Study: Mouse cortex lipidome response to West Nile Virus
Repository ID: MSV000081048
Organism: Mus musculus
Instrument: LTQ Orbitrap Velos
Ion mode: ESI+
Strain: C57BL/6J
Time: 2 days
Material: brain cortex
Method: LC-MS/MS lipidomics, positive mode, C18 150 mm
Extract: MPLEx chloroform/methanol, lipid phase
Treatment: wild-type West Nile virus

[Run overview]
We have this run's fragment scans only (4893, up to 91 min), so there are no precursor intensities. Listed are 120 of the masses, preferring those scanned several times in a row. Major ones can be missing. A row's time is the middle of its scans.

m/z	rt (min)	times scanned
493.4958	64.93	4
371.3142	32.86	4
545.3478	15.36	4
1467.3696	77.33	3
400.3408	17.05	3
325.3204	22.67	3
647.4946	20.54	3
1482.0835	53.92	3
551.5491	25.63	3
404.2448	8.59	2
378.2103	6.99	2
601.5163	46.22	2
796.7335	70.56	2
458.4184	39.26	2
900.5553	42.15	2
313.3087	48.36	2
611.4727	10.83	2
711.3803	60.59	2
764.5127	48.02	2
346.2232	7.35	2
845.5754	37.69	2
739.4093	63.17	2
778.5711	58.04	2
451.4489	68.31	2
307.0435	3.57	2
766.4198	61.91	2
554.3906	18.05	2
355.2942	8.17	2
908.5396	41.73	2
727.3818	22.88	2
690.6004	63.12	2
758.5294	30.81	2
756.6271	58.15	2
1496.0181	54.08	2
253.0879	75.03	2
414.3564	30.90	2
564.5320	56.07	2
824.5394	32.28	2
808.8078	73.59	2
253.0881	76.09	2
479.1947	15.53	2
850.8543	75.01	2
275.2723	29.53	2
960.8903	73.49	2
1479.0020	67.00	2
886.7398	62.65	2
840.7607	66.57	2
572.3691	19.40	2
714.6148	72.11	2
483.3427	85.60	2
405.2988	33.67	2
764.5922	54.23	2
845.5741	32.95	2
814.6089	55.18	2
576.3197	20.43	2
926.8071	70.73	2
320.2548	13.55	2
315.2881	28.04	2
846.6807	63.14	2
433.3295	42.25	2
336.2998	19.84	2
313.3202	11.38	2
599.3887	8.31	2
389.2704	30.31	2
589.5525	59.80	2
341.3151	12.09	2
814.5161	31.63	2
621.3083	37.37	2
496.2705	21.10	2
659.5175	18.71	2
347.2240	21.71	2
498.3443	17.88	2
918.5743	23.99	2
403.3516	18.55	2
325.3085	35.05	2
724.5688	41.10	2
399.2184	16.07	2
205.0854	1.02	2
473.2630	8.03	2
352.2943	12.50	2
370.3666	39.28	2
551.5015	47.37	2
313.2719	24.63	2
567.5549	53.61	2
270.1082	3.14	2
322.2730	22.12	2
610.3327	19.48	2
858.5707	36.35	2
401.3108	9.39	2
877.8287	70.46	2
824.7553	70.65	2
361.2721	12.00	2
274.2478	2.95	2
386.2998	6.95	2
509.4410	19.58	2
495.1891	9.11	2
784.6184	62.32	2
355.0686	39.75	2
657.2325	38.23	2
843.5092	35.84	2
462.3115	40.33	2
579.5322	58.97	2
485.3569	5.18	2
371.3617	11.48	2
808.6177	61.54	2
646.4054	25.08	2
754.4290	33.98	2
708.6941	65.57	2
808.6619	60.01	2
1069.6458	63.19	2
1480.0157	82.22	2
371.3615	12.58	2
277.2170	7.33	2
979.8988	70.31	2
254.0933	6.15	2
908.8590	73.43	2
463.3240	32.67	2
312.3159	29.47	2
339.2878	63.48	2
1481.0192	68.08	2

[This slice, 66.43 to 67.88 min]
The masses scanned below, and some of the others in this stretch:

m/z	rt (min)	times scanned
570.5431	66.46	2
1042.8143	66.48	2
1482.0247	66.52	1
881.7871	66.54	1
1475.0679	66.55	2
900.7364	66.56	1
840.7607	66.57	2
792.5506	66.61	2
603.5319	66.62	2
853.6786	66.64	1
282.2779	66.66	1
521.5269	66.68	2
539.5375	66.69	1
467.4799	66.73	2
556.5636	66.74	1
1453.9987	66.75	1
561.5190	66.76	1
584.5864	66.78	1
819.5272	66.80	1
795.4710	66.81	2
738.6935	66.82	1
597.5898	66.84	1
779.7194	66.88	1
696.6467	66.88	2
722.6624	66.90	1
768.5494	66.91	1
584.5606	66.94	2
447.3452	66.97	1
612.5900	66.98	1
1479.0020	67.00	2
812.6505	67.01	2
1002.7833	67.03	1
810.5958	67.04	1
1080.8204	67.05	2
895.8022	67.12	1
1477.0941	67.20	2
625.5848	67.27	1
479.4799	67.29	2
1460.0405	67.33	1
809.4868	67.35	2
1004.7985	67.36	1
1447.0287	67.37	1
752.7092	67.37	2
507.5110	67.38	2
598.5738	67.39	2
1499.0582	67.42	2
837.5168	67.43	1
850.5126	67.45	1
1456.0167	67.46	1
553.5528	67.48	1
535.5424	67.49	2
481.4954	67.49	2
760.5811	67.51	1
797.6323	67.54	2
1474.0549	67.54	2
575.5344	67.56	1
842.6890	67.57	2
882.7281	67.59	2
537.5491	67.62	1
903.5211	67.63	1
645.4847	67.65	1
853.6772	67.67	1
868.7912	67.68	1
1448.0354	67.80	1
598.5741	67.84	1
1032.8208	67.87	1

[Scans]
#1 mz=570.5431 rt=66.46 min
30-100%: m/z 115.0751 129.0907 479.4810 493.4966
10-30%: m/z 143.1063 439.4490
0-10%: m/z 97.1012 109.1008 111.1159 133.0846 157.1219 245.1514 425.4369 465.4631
Ion C35H72NO4+, likely [M+NH4]+ of C35H68O4; structure open.
Assigned peaks:
115.0751 C6H11O2+
129.0907 C7H13O2+
143.1063 C8H15O2+
439.4490 C29H59O2+
479.4810 C32H63O2+
493.4966 C33H65O2+

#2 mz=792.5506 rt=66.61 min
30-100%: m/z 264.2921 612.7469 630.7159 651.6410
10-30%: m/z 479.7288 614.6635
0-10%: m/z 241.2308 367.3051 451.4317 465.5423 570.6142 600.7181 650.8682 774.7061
Best ion formula, uncertain: C45H79NO8P+. Some main peaks are unassigned, so the spectrum may be mixed.

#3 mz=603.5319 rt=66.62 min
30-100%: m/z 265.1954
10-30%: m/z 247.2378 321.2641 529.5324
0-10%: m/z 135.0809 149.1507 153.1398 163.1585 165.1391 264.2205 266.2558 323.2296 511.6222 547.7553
Best ion formula, uncertain: C39H71O4+.
Assigned peaks:
135.0809 C9H11O+
265.1954 C20H25+
529.5324 C37H69O+

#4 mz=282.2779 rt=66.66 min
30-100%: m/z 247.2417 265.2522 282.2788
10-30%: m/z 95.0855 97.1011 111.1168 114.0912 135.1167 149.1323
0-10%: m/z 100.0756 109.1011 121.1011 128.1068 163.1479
A weak lead: FA 18:1 amide, C18H35NO, [M+H]+.
Assigned peaks:
95.0855 C7H11+
97.1011 C7H13+
100.0756 C5H10NO+
109.1011 C8H13+
111.1168 C8H15+
114.0912 C6H12NO+
121.1011 C9H13+
128.1068 C7H14NO+
135.1167 C10H15+
149.1323 C11H17+
247.2417 C18H31+
265.2522 C18H33O+
282.2788 C18H36NO+ precursor

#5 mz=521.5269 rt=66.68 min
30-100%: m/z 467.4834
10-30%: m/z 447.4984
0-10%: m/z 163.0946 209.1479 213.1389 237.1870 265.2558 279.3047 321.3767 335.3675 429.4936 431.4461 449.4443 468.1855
Likely inorganic or metal-containing ion. A better scan would help confirm this.

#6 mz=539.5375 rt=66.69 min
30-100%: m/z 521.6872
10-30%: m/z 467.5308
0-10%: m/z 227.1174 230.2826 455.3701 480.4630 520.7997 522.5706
Likely inorganic or metal-containing ion.

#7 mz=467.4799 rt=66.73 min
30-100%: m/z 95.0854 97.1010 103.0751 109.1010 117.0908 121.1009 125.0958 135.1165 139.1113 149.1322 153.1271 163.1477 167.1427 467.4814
Ion C31H63O2+, likely [M+H]+ of C31H62O2; structure open.
Assigned peaks:
95.0854 C7H11+
97.1010 C7H13+
103.0751 C5H11O2+
109.1010 C8H13+
117.0908 C6H13O2+
121.1009 C9H13+
125.0958 C8H13O+
135.1165 C10H15+
139.1113 C9H15O+
149.1322 C11H17+
153.1271 C10H17O+
163.1477 C12H19+
167.1427 C11H19O+
467.4814 C31H63O2+ precursor
Structure candidates for C31H62O2 [M+H]+, most likely first:
Methyl triacontanoate, CCCCCCCCCCCCCCCCCCCCCCCCCCCCCC(=O)OC (12%)
something else (88%)

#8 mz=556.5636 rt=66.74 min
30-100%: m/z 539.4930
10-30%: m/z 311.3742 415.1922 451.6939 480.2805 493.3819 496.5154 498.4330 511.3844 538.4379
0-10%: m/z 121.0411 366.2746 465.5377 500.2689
Best ion formula, uncertain: C35H74NO3+. A better scan would help confirm this. Some main peaks are unassigned, so the spectrum may be mixed.

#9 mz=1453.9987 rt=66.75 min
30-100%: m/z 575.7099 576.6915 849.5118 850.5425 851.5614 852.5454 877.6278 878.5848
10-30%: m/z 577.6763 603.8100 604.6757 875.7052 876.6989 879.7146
Best ion formula, uncertain: C79H146NaO17P2+. What was isolated is the M+2 isotope of that ion.

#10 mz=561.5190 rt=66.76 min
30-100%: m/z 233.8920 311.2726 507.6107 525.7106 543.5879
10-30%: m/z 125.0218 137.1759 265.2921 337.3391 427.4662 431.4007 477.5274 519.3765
Best ion formula, uncertain: C35H70NaO3+. This ion alone may not settle the call.

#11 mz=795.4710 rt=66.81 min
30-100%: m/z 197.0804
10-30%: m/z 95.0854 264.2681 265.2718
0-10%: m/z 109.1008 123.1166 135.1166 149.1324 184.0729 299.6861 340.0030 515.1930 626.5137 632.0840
Fragments with one fitting formula: 109.1008 C8H13+, 95.0854 C7H11+.

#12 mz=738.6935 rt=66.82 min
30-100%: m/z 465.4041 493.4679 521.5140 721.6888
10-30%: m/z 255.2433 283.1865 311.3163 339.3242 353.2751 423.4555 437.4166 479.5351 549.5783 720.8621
Best ion formula, uncertain: C46H92NO5+. A better scan would help confirm this.

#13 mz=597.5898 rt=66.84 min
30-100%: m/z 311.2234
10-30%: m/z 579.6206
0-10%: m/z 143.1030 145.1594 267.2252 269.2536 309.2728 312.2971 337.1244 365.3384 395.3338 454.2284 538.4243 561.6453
Best ion formula, uncertain: C37H77N2O3+. A better scan would help confirm this.

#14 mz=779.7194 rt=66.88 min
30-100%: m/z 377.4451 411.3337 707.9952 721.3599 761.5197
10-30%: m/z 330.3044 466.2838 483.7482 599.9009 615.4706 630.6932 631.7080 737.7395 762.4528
Best ion formula, uncertain: C48H95N2O5+. This ion alone may not settle the call.

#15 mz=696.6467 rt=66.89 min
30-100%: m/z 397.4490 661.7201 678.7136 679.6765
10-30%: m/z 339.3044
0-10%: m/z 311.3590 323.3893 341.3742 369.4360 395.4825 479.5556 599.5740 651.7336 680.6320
Best ion formula, uncertain: C43H86NO5+. Some main peaks are unassigned, so the spectrum may be mixed.

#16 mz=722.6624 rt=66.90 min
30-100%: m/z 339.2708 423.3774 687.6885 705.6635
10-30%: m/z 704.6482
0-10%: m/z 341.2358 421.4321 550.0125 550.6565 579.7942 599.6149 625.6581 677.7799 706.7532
Best ion formula, uncertain: C45H88NO5+.

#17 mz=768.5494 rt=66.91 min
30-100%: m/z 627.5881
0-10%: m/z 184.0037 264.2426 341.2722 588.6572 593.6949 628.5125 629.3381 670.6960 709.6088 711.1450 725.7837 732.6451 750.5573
Best ion formula, uncertain: C43H79NO8P+.

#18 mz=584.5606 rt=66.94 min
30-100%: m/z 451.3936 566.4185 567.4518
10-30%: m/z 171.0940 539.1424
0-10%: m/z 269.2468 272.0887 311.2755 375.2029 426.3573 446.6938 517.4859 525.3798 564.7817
Best ion formula, uncertain: C36H74NO4+. A better scan would help confirm this.

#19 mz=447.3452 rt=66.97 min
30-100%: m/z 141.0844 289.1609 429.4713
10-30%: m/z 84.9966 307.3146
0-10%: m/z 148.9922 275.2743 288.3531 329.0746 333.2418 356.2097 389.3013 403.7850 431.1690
Best ion formula, uncertain: C28H47O4+. Some main peaks are unassigned, so the spectrum may be mixed.

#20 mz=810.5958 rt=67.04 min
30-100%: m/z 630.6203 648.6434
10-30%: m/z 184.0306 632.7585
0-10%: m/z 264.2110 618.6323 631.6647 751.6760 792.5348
Likely the lipid PC 38:4 (C46H84NO8P, [M+H]+).

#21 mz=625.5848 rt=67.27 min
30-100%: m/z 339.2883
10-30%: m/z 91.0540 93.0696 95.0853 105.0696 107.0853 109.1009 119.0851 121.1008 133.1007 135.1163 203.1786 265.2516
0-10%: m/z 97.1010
Best ion formula, uncertain: C38H77N2O4+. A better scan would help confirm this.
Assigned peaks:
91.0540 C7H7+
93.0696 C7H9+
95.0853 C7H11+
97.1010 C7H13+
105.0696 C8H9+
107.0853 C8H11+
109.1009 C8H13+
119.0851 C9H11+
121.1008 C9H13+
133.1007 C10H13+
135.1163 C10H15+
203.1786 C15H23+
265.2516 C18H33O+
339.2883 C21H39O3+

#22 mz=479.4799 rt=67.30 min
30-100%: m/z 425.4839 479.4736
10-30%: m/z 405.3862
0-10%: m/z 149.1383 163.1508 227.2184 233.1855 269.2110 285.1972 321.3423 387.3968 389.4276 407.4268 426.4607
Best ion formula, uncertain: C32H63O2+. A better scan would help confirm this. Some main peaks are unassigned, so the spectrum may be mixed.

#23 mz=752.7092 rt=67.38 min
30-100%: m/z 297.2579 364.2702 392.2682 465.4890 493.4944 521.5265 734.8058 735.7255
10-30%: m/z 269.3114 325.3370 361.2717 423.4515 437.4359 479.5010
Best ion formula, uncertain: C47H94NO5+.

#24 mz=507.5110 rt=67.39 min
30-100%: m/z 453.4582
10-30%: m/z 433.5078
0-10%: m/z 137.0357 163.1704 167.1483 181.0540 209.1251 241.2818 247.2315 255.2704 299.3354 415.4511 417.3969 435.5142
Best ion formula, uncertain: C34H67O2+. A better scan would help confirm this. Some main peaks are unassigned, so the spectrum may be mixed.

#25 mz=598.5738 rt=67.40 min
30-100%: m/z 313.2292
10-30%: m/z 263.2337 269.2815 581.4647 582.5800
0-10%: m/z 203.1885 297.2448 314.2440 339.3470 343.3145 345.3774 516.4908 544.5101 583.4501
Best ion formula, uncertain: C37H76NO4+. Some main peaks are unassigned, so the spectrum may be mixed.

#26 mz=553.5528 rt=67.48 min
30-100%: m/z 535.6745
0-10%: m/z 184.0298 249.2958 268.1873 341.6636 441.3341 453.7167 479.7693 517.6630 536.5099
Likely inorganic or metal-containing ion.

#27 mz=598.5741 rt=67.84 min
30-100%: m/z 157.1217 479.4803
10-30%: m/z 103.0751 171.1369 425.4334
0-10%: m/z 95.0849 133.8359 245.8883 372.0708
Best ion formula, uncertain: C37H76NO4+.
Assigned peaks:
95.0849 C7H11+
103.0751 C5H11O2+
157.1217 C9H17O2+
171.1369 C10H19O2+
425.4334 C28H57O2+
479.4803 C32H63O2+

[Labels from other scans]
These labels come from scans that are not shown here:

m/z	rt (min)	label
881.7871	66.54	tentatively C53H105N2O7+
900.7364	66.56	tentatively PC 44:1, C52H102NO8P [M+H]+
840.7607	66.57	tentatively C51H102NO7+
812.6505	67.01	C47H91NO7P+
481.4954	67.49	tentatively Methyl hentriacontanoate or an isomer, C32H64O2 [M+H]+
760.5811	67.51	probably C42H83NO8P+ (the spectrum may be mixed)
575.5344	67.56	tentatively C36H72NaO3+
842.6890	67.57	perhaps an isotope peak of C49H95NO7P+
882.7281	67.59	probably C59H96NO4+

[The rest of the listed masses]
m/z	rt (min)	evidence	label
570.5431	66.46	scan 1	probably C35H68O4 [M+NH4]+
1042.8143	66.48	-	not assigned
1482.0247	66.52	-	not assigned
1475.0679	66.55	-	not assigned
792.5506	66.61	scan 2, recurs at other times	tentatively C45H79NO8P+ (the spectrum may be mixed) (perhaps background, or a peak's tail)
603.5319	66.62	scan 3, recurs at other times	tentatively C39H71O4+ (perhaps background, or a peak's tail)
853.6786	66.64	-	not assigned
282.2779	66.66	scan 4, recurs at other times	tentatively FA 18:1 amide, C18H35NO [M+H]+, usually a lab contaminant (perhaps background, or a peak's tail)
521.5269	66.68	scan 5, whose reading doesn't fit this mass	not assigned
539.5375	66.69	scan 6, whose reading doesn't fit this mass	not assigned
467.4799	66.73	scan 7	probably C31H62O2 [M+H]+
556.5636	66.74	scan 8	tentatively C35H74NO3+ (the spectrum may be mixed)
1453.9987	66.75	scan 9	perhaps an isotope peak of C79H146NaO17P2+
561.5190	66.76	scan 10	tentatively C35H70NaO3+
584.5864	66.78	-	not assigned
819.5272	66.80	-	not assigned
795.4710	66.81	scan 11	not assigned
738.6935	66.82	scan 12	tentatively C46H92NO5+
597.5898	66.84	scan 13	tentatively C37H77N2O3+
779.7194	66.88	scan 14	tentatively C48H95N2O5+
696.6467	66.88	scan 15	tentatively C43H86NO5+ (the spectrum may be mixed)
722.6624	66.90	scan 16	tentatively C45H88NO5+
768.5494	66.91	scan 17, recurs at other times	tentatively C43H79NO8P+ (perhaps background, or a peak's tail)
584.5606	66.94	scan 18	tentatively C36H74NO4+
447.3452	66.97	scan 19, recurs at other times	tentatively C28H47O4+ (the spectrum may be mixed) (perhaps background, or a peak's tail)
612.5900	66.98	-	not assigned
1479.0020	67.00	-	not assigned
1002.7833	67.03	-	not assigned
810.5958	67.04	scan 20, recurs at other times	likely PC 38:4, C46H84NO8P [M+H]+ (perhaps background, or a peak's tail)
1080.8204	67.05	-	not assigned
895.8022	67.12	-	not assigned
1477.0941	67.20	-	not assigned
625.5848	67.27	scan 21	tentatively C38H77N2O4+
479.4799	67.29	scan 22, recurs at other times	tentatively C32H63O2+ (the spectrum may be mixed) (perhaps background, or a peak's tail)
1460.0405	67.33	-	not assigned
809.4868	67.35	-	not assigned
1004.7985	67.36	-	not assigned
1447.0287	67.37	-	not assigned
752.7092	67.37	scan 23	tentatively C47H94NO5+
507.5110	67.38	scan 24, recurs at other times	tentatively C34H67O2+ (the spectrum may be mixed) (perhaps background, or a peak's tail)
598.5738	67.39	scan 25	tentatively C37H76NO4+ (the spectrum may be mixed)
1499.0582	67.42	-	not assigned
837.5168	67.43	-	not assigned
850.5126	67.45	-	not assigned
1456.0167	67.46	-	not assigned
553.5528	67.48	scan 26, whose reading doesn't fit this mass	not assigned
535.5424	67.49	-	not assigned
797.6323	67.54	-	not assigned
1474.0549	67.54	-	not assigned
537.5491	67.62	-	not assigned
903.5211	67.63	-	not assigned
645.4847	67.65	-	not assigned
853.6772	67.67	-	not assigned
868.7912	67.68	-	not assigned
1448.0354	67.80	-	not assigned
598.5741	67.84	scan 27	tentatively C37H76NO4+
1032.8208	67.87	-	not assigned